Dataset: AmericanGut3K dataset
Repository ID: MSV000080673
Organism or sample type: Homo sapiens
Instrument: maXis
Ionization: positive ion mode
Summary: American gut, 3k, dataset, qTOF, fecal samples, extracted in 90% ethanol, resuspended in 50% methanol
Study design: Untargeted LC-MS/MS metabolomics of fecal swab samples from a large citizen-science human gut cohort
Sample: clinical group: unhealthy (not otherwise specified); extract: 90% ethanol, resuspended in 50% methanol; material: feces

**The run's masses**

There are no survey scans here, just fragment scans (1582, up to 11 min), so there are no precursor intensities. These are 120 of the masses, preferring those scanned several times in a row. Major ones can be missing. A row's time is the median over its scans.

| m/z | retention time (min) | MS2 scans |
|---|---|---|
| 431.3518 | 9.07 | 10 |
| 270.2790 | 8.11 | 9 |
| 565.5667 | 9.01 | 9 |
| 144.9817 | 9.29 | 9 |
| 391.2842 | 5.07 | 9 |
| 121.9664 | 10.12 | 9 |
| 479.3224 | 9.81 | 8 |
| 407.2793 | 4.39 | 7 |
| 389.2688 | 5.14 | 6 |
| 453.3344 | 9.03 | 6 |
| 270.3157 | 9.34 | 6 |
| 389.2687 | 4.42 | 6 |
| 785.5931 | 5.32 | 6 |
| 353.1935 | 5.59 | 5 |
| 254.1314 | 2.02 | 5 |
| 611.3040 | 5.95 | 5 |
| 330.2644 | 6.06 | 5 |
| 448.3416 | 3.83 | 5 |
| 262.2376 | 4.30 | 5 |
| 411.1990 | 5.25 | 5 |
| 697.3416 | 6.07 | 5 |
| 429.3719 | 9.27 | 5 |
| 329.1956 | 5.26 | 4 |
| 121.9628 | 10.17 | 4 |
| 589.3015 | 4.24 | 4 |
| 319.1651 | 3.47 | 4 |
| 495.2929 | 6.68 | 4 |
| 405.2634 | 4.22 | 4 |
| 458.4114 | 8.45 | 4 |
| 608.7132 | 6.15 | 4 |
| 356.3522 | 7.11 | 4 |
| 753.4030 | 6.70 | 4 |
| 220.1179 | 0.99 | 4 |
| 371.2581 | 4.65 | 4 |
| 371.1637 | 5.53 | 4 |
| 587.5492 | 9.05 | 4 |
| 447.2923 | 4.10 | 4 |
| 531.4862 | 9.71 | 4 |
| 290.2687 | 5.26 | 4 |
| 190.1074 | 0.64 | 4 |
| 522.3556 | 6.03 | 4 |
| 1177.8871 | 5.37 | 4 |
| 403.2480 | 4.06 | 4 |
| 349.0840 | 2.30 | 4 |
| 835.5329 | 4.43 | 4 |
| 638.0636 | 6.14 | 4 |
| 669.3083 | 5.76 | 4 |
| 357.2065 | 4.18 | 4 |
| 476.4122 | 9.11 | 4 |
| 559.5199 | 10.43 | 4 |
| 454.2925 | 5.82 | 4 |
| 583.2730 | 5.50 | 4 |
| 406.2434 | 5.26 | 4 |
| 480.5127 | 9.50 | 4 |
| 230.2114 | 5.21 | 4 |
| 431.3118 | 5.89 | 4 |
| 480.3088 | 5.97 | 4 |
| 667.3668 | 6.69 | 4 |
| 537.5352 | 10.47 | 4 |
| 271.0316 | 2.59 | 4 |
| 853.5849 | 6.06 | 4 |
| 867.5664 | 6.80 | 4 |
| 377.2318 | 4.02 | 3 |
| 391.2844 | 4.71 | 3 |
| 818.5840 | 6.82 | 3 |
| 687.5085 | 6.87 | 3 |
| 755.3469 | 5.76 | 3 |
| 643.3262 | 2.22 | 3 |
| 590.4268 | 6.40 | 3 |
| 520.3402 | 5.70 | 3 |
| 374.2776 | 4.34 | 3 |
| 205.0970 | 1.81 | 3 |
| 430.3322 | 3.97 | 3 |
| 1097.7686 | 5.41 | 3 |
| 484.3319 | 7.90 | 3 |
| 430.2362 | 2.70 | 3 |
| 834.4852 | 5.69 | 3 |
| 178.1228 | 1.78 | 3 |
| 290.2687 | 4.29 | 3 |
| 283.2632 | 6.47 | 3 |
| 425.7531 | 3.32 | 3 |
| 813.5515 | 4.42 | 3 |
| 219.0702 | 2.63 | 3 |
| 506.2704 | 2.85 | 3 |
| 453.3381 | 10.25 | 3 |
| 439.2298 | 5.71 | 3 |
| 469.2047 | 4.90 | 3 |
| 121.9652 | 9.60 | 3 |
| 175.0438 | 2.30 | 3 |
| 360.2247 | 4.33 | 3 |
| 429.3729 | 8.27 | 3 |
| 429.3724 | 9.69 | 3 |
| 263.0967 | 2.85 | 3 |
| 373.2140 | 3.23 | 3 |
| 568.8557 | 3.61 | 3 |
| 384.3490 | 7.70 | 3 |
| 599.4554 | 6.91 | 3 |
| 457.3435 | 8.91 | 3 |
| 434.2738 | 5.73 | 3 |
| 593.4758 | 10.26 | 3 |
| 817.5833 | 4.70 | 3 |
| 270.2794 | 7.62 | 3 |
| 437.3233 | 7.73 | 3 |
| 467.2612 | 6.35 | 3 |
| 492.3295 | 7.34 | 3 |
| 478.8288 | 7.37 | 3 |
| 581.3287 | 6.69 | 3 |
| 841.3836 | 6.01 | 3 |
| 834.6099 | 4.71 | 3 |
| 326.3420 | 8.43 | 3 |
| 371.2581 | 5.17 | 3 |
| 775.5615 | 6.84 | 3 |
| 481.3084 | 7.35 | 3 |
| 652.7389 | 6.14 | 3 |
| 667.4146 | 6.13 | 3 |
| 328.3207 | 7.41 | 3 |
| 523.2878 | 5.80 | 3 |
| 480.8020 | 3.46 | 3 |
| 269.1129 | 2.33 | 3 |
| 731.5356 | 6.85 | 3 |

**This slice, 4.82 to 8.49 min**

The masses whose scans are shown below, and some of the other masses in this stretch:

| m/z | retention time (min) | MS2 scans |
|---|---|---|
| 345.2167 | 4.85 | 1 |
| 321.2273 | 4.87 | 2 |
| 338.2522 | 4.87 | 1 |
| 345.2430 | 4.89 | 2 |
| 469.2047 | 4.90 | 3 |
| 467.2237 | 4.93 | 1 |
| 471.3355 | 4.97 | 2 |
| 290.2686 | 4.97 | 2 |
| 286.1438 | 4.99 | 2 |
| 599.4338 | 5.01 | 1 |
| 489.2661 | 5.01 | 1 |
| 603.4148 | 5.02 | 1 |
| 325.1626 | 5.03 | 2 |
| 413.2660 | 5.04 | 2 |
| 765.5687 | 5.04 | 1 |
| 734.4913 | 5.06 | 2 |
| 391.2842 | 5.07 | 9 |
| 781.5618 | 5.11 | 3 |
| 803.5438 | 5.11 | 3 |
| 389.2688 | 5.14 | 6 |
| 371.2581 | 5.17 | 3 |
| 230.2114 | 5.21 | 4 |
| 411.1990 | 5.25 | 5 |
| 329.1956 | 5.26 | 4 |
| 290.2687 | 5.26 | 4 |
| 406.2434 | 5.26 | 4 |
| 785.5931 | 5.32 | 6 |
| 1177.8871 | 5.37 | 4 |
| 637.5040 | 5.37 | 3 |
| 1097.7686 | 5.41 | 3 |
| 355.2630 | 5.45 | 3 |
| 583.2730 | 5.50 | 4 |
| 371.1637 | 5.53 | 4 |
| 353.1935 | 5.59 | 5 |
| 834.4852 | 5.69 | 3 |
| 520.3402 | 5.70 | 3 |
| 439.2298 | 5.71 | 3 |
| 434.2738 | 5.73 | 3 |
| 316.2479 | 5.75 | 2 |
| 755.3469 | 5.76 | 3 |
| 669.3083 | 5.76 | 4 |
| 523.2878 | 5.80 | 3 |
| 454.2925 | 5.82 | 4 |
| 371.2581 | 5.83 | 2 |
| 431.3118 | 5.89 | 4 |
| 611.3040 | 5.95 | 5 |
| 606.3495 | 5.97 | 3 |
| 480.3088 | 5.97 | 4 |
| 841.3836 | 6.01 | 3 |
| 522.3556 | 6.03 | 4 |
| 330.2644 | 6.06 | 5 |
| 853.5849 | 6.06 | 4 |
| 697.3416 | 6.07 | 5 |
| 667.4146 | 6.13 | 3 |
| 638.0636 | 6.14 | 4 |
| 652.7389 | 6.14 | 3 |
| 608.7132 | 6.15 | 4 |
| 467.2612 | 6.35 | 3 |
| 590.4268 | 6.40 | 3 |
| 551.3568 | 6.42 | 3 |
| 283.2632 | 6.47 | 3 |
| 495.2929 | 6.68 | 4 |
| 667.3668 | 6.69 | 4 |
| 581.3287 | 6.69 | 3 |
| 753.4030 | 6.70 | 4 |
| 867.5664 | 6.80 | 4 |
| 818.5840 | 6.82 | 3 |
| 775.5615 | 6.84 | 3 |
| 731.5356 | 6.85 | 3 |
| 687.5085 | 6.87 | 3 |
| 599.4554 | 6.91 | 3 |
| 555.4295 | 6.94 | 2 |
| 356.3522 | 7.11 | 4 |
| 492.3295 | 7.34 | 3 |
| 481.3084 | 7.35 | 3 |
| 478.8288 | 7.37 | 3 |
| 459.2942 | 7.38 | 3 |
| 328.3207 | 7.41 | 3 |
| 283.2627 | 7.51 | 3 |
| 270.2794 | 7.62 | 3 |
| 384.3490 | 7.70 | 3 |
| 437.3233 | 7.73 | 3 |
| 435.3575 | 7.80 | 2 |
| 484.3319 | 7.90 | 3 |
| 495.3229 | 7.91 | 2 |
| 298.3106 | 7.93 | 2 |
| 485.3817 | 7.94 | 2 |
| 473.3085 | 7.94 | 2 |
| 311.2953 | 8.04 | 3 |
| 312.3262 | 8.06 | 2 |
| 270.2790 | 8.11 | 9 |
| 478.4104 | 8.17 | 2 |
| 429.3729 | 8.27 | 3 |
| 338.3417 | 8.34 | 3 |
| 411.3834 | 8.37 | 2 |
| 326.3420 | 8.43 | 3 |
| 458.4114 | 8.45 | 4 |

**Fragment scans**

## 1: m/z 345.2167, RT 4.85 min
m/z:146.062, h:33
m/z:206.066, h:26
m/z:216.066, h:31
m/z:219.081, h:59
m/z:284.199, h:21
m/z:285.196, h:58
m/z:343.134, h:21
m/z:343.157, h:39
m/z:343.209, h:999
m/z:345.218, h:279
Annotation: Best ion formula, uncertain: C20H29N2O3+. A better scan would help confirm this. Much of the strong signal is not assigned to this ion.

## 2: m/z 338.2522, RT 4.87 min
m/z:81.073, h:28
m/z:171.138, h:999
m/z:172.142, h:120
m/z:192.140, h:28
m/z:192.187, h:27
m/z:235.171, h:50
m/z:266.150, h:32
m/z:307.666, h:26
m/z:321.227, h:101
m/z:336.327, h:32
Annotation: Best ion formula, uncertain: C16H36NO6+. Another ion of the same compound would help confirm this. Confidence 0.70.
Peak assignments:
  171.138 C10H19O2+
  321.227 C16H33O6+

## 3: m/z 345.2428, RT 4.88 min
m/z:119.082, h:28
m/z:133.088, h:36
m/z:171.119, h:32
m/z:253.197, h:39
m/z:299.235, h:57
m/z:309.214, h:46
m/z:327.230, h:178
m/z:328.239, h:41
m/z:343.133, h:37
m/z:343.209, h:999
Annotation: Composition C22H33O3+; not identified further. Much of the strong signal is not assigned to this ion.

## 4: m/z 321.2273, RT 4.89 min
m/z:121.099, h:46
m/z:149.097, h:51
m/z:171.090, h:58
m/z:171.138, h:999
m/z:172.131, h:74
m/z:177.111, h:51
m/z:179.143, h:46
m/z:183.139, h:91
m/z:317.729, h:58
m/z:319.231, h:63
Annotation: Best ion formula, uncertain: C16H33O6+. Confidence 0.55.
Chance of each structure for C16H32O6 [M+H]+:
  0.29 2-[2-[2-(2-hydroxyethoxy)ethoxy]ethoxy]ethyl octanoate, CCCCCCCC(=O)OCCOCCOCCOCCO
  0.12 CCCCC(CC)C(=O)OCCOCCOCCOCCO
  0.03 CCC(CC)CCC(=O)OCCOCCOCCOCCO
  0.56 none of these
Peak assignments:
  171.138 C10H19O2+
  177.111 C8H17O4+

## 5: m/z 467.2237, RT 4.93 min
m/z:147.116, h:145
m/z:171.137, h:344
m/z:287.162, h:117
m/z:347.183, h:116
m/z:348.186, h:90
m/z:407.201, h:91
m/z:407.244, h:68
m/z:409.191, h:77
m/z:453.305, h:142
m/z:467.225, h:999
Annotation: Best ion formula, uncertain: C22H36NaO9+. A better scan would help confirm this.

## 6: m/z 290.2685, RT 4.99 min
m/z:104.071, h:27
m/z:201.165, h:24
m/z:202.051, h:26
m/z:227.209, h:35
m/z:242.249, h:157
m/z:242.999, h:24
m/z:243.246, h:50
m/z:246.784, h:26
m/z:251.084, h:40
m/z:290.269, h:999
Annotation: Best ion formula, uncertain: C16H36NO3+. A better scan would help confirm this.

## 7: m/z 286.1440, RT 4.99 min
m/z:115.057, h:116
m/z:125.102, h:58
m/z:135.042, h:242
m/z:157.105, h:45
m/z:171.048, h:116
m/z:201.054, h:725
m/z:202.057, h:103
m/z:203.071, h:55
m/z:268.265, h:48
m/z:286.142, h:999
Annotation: Composition C17H20NO3+; not identified further. Confidence 0.98. Class: Benzodioxoles. A better scan would help confirm this.
Peak assignments:
  201.054 C12H9O3+
  203.071 C12H11O3+
  286.142 C17H20NO3+ precursor

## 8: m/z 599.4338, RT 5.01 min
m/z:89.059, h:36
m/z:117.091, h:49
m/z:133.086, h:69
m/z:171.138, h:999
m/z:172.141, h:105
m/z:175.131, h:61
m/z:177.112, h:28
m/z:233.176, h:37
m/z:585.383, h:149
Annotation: [M+H]+ of C30H62O11; a weak lead is PPG (10), CC(O)COC(C)COC(C)COC(C)COC(C)COC(C)COC(C)COC(C)COC(C)COC(C)CO or something close to it. A better scan would help confirm this. Confidence 0.69.
Chance of each structure for C30H62O11 [M+H]+:
  0.42 PPG (10), CC(O)COC(C)COC(C)COC(C)COC(C)COC(C)COC(C)COC(C)COC(C)COC(C)CO
  0.14 CC(O)COC(C)COC(C)COC(C)COC(C)COCC(C)OCC(C)OCC(C)OCC(C)OCC(C)O
  0.44 none of these
Peak assignments:
  117.091 C6H13O2+
  133.086 C6H13O3+
  171.138 C10H19O2+

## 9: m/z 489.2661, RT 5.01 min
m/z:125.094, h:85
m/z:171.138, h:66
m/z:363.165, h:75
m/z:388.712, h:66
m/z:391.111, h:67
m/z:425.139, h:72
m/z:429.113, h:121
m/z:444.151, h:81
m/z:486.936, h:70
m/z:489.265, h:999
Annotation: Best ion formula, uncertain: C22H42NaO10+. A better scan would help confirm this.

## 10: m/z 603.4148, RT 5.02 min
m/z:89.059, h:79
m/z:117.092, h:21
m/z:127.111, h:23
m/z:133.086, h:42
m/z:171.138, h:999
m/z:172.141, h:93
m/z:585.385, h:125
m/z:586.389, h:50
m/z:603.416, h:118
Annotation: Low-mass fragments fit 171.138 C10H19O2+, 89.059 C4H9O2+. Formula candidates: C30H59N4O6S+, score 0.13.

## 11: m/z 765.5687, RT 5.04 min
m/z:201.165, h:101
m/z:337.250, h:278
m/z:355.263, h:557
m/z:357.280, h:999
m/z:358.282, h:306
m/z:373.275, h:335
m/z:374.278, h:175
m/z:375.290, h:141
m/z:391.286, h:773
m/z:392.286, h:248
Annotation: Likely formula C48H76O7 ([M+H]+, ion C48H77O7+). Confidence 0.73.
Chance of each structure:
  0.26 CC(CCC(=O)OC1CCC2(C)C(C1)CC(O)C1C2CCC2(C)C(C(C)CCC(=O)O)CCC12)C1CCC2C3C(=O)CC4CC(O)CCC4(C)C3CCC12C as [M+H]+
  0.09 CC(CCC(=O)O)C1CCC2C3C(O)CC4CC(OC(=O)CCC(C)C5CCC6C7C(O)CC8CC(O)CCC8(C)C7CC(O)C56C)CCC4(C)C3CCC12C as [M+H-H2O]+
  0.04 CC(CCC(=O)OC1CCC2(C)C(CCC3C2CC(O)C2(C)C(C(C)CCC(=O)O)CCC32)C1)C1CCC2C3CCC4CC(O)CCC4(C)C3CC(=O)C12C as [M+H]+
  0.03 CC(CCC(=O)O)C1CCC2C3C(O)CC4CC(OC(=O)CCC(C)C5CCC6C7CCC8CC(O)CCC8(C)C7CC(=O)C56C)CCC4(C)C3CCC12C as [M+H]+ (in silico)
  0.58 none of these
Peak assignments:
  337.250 C24H33O+
  355.263 C24H35O2+
  357.280 C24H37O2+
  373.275 C24H37O3+
  375.290 C24H39O3+

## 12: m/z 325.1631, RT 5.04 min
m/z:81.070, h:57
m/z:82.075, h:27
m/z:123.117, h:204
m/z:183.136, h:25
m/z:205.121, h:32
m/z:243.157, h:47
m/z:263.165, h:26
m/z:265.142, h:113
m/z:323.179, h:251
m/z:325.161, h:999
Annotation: Likely formula C15H26O6 ([M+Na]+, ion C15H26NaO6+). Confidence 0.93.
Chance of each structure for C15H26O6 [M+Na]+:
  0.08 2,2-bis(acetyloxymethyl)heptyl acetate, CCCCCC(COC(C)=O)(COC(C)=O)COC(C)=O
  0.08 (3,6-diacetyloxy-2,4-dimethylheptyl) acetate, CC(=O)OCC(C)C(OC(C)=O)C(C)CC(C)OC(C)=O
  0.84 none of these
Peak assignments:
  81.070 C6H9+
  123.117 C9H15+
  183.136 C9H20NaO2+
  265.142 C15H21O4+
  325.161 C15H26NaO6+ precursor

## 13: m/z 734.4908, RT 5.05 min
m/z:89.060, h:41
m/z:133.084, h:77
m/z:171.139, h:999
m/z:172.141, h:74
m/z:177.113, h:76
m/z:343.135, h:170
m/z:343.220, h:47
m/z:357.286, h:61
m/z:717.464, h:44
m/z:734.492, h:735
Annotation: Best ion formula, uncertain: C34H72NO15+. Another ion of the same compound would help confirm this.

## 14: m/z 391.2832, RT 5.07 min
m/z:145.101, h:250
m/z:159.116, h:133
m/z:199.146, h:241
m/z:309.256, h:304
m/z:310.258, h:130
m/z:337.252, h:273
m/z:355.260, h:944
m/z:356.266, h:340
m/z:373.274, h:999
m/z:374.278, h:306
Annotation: Composition C24H39O4+; not identified further. A better scan would help confirm this.

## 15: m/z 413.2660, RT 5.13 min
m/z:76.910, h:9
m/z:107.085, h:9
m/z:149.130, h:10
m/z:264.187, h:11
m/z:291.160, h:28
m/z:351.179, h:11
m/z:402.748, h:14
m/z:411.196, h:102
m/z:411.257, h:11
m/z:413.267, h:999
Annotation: Best ion formula, uncertain: C24H38NaO4+. A better scan would help confirm this.

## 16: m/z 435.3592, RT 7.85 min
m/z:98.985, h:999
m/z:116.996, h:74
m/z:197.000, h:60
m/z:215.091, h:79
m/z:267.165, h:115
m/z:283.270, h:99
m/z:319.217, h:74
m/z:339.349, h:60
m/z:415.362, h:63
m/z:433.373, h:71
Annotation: [M+H]+ of C24H51O4P; a weak lead is Tris(2-ethylhexyl)phosphate, CCCCC(CC)COP(=O)(OCC(CC)CCCC)OCC(CC)CCCC or something close to it. Confidence 0.55. Class: Organic phosphoric acids and derivatives.
Chance of each structure for C24H51O4P [M+H]+:
  0.33 Tris(2-ethylhexyl)phosphate, CCCCC(CC)COP(=O)(OCC(CC)CCCC)OCC(CC)CCCC
  0.06 didodecyl hydrogen phosphate, CCCCCCCCCCCCOP(=O)(O)OCCCCCCCCCCCC
  0.04 trioctyl phosphate, CCCCCCCCOP(=O)(OCCCCCCCC)OCCCCCCCC
  0.57 none of these
Peak assignments:
  98.985 H4O4P+

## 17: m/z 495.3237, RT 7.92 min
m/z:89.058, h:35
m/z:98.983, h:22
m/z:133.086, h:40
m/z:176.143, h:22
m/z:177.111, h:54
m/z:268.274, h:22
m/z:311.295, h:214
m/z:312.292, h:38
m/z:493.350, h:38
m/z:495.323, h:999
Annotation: Low-mass fragments fit 133.086 C6H13O3+.

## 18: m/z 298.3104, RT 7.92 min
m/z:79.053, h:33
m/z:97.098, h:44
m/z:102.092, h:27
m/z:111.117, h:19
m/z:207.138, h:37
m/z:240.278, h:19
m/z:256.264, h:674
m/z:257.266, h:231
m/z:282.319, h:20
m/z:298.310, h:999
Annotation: [M+H]+ of C19H39NO; a weak lead is N-ethylheptadecanamide, CCCCCCCCCCCCCCCCC(=O)NCC or something close to it. Confidence 0.50. Class: Fatty Acyls. A better scan would help confirm this.
Peak assignments:
  79.053 C6H7+
  102.092 C5H12NO+
  256.264 C16H34NO+
  298.310 C19H40NO+ precursor

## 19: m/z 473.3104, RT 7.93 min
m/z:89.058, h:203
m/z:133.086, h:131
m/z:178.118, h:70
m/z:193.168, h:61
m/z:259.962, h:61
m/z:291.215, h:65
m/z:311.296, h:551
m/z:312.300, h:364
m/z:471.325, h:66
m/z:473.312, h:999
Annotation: Best ion formula, uncertain: C25H45O8+. A better scan would help confirm this.

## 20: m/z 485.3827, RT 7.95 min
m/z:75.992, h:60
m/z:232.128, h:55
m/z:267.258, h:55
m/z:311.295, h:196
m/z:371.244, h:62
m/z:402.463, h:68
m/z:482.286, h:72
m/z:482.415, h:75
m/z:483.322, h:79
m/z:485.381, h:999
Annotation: Best ion formula, uncertain: C28H53O6+. A better scan would help confirm this.

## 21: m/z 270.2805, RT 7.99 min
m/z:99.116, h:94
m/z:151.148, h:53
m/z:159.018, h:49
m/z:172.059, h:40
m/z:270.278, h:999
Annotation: Composition C17H36NO+; not identified further. A better scan would help confirm this.

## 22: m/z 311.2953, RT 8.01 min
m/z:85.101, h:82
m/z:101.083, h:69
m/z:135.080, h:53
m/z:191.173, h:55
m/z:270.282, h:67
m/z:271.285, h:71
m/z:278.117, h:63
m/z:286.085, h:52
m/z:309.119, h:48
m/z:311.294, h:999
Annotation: Best ion formula, uncertain: C20H39O2+.

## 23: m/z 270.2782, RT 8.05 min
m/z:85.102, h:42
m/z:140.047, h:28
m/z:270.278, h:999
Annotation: Composition C17H36NO+; not identified further. A better scan would help confirm this. Confidence 0.97.
Peak assignments:
  85.102 C6H13+
  270.278 C17H36NO+ precursor

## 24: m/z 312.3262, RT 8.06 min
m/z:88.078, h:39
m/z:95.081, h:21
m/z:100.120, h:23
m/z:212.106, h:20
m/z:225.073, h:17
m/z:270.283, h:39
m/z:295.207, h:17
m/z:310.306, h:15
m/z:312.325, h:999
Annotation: Composition C20H42NO+; not identified further. A better scan would help confirm this.

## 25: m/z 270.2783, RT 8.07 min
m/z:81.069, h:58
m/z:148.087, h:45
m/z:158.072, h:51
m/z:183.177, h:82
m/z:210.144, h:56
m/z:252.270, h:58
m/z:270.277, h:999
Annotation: Composition C17H36NO+; not identified further. A better scan would help confirm this.

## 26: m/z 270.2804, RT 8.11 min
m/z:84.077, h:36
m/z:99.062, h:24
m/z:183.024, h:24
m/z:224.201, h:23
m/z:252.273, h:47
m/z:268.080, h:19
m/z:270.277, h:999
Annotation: Composition C17H36NO+; not identified further. A better scan would help confirm this.

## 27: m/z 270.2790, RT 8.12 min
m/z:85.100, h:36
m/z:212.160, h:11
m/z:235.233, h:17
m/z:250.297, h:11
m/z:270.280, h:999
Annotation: Composition C17H36NO+; not identified further.

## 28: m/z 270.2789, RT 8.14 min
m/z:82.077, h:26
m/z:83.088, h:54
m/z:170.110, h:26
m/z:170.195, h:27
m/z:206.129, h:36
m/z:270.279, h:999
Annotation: Composition C17H36NO+; not identified further. A better scan would help confirm this.

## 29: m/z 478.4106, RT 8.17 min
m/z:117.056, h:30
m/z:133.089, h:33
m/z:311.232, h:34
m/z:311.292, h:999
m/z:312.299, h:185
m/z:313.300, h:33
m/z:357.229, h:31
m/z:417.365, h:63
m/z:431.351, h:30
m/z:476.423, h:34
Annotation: Composition C26H56NO6+; not identified further. Much of the strong signal is not assigned to this ion.

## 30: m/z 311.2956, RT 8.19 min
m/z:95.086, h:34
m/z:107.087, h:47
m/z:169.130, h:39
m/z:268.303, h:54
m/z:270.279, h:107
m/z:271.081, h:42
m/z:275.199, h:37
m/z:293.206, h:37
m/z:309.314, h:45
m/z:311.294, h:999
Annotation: Composition C20H39O2+; not identified further. A better scan would help confirm this.

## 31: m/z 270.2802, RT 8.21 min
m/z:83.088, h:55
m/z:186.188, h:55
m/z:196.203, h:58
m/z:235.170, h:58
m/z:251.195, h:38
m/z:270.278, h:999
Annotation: Composition C17H36NO+; not identified further. A better scan would help confirm this.

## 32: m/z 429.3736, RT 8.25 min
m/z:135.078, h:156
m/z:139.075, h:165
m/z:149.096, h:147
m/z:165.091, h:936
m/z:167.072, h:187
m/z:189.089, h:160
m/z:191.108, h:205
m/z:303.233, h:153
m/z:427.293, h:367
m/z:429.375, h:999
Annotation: Low-mass fragments fit 149.096 C10H13O+.

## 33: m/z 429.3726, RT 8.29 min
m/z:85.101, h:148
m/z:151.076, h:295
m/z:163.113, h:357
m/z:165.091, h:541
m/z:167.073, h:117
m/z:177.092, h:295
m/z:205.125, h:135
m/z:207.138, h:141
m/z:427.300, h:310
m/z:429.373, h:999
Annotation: Best ion formula, uncertain: C29H49O2+.

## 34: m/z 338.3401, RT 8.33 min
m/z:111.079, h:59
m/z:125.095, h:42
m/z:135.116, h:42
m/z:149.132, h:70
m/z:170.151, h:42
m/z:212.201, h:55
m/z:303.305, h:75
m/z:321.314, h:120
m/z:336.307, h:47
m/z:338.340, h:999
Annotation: Composition C22H44NO+; not identified further. A better scan would help confirm this.

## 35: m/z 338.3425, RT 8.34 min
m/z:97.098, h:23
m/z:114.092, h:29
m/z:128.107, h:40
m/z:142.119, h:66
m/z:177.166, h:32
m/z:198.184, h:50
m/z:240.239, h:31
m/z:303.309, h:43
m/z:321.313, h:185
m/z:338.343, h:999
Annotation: Composition C22H44NO+; not identified further.

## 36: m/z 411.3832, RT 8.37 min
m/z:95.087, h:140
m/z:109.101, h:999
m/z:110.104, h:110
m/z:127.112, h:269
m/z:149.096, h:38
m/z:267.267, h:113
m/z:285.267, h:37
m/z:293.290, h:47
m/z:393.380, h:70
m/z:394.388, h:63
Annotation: Composition C26H51O3+; not identified further. A better scan would help confirm this. Confidence 0.96.
Chance of each structure for C26H50O3 [M+H]+:
  0.09 4-(oxolan-2-yl)butan-2-yl octadecanoate, CCCCCCCCCCCCCCCCCC(=O)OC(C)CCC1CCCO1
  0.03 6-(oxiran-2-yl)hexyl octadecanoate, CCCCCCCCCCCCCCCCCC(=O)OCCCCCCC1CO1
  0.88 none of these
Peak assignments:
  109.101 C8H13+
  127.112 C8H15O+
  267.267 C18H35O+

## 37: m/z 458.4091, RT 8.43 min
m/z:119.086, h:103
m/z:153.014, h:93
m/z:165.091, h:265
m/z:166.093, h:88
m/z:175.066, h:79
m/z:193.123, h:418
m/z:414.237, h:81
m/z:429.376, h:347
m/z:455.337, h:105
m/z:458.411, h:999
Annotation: Low-mass fragments fit 119.086 C9H11+.

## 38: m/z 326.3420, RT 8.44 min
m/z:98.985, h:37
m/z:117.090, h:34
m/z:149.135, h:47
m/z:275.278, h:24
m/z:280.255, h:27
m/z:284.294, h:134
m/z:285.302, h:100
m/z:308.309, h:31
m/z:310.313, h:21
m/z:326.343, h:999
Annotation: Best ion formula, uncertain: C21H44NO+.

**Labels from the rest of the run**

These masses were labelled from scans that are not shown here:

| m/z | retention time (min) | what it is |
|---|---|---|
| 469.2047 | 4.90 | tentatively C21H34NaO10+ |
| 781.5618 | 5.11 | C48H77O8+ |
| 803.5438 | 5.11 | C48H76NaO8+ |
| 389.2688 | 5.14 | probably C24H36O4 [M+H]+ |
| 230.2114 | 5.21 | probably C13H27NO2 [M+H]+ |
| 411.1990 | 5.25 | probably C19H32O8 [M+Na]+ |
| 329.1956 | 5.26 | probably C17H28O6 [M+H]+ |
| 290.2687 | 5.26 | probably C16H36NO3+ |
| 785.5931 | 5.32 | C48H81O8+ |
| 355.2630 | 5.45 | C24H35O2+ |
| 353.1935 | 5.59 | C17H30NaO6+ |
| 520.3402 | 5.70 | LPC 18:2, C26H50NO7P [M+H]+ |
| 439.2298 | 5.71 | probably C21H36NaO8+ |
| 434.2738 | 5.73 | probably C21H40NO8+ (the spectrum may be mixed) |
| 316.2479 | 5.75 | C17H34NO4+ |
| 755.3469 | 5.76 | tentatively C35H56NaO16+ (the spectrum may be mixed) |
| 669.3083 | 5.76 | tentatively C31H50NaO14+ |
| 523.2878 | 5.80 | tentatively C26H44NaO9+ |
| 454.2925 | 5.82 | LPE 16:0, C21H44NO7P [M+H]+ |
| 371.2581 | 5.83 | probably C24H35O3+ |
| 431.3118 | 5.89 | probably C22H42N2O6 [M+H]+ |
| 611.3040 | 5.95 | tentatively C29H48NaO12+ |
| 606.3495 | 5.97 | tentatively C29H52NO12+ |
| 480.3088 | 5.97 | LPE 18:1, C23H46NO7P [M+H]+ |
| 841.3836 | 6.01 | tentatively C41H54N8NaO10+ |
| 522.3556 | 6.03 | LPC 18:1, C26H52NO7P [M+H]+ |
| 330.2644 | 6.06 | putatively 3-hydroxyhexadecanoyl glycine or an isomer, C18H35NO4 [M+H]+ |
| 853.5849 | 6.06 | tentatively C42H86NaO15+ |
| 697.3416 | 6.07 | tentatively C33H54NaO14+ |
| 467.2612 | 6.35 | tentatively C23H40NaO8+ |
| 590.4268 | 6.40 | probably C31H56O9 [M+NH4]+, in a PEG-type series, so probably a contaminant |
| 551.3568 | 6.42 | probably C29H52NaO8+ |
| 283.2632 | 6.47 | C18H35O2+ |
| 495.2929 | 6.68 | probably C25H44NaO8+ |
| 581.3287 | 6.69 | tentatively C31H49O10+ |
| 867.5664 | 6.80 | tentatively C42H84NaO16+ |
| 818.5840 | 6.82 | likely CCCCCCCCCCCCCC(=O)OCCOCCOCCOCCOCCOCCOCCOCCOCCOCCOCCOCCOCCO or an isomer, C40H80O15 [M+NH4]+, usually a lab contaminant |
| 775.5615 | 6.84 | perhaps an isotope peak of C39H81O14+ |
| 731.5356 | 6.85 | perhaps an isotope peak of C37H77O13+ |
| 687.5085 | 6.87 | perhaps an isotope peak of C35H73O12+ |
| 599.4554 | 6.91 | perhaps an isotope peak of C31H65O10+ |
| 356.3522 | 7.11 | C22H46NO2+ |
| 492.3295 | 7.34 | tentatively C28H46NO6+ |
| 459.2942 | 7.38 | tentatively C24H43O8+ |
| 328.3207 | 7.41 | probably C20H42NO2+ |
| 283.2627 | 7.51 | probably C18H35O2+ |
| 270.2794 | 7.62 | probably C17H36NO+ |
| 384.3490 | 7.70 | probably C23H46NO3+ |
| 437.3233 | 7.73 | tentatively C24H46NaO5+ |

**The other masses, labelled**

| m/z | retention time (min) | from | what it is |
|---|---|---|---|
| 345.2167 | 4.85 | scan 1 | tentatively C20H29N2O3+ (the spectrum may be mixed) |
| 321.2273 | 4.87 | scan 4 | tentatively C16H33O6+ |
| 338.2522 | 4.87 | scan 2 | tentatively C16H36NO6+ |
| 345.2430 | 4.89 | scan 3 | probably C22H33O3+ (the spectrum may be mixed) |
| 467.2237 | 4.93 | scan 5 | tentatively C22H36NaO9+ |
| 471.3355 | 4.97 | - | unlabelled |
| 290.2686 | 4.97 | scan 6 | tentatively C16H36NO3+ |
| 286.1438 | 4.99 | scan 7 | probably C17H20NO3+ |
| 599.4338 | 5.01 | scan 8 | tentatively PPG (10) or an isomer, C30H62O11 [M+H]+, usually a lab contaminant |
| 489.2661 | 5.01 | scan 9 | tentatively C22H42NaO10+ |
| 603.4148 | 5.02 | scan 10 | unlabelled |
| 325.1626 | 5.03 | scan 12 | probably C15H26O6 [M+Na]+ |
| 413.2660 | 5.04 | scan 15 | tentatively C24H38NaO4+ |
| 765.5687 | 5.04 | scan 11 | probably C48H76O7 [M+H]+ |
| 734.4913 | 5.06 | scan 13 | tentatively C34H72NO15+ |
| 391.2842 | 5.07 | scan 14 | probably C24H39O4+ |
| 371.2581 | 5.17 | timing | probably [M+H-H2O]+ of the molecule that gives 389.2688 (C24H36O4) |
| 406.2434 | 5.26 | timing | probably [M+NH4]+ of the molecule that gives 411.1990 (C19H32O8) |
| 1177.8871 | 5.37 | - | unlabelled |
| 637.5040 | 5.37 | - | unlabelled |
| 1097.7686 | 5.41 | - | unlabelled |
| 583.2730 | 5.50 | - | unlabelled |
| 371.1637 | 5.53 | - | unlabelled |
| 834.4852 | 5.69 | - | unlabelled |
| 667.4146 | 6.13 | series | likely a PEG-type polymer or detergent, one of a series with steps of C2H4O |
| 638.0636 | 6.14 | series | likely a PEG-type polymer or detergent, one of a series with steps of C2H4O |
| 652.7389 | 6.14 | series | likely a PEG-type polymer or detergent, one of a series with steps of C2H4O |
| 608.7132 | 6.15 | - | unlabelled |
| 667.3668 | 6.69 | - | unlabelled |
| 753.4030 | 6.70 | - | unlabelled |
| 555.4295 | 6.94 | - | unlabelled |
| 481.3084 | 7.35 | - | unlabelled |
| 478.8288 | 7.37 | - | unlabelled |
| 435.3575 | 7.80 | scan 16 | tentatively Tris(2-ethylhexyl)phosphate or an isomer, C24H51O4P [M+H]+, usually a lab contaminant |
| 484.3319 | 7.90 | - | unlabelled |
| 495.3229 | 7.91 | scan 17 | unlabelled |
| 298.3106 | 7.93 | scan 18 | tentatively N-ethylheptadecanamide or an isomer, C19H39NO [M+H]+, usually a lab contaminant |
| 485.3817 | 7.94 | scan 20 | tentatively C28H53O6+ |
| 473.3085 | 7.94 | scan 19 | tentatively C25H45O8+ |
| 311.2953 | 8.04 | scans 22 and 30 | tentatively C20H39O2+ |
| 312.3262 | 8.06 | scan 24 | probably C20H42NO+ |
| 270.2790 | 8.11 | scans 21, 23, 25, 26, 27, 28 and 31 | probably C17H36NO+ |
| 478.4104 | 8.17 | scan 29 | probably C26H56NO6+ (the spectrum may be mixed) |
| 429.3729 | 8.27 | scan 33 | tentatively C29H49O2+ |
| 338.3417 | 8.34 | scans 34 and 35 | probably C22H44NO+ |
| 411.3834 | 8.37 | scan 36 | probably C26H51O3+ |
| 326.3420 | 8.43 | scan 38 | tentatively C21H44NO+ |
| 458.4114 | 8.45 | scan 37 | unlabelled |

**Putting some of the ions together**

- At 5.14 min, 2 masses probably come from one molecule, C24H36O4: 389.2688 [M+H]+ and 371.2581 [M+H-H2O]+.
- At 5.25 min, 2 masses probably come from one molecule, C19H32O8: 411.1990 [M+Na]+ and 406.2434 [M+NH4]+.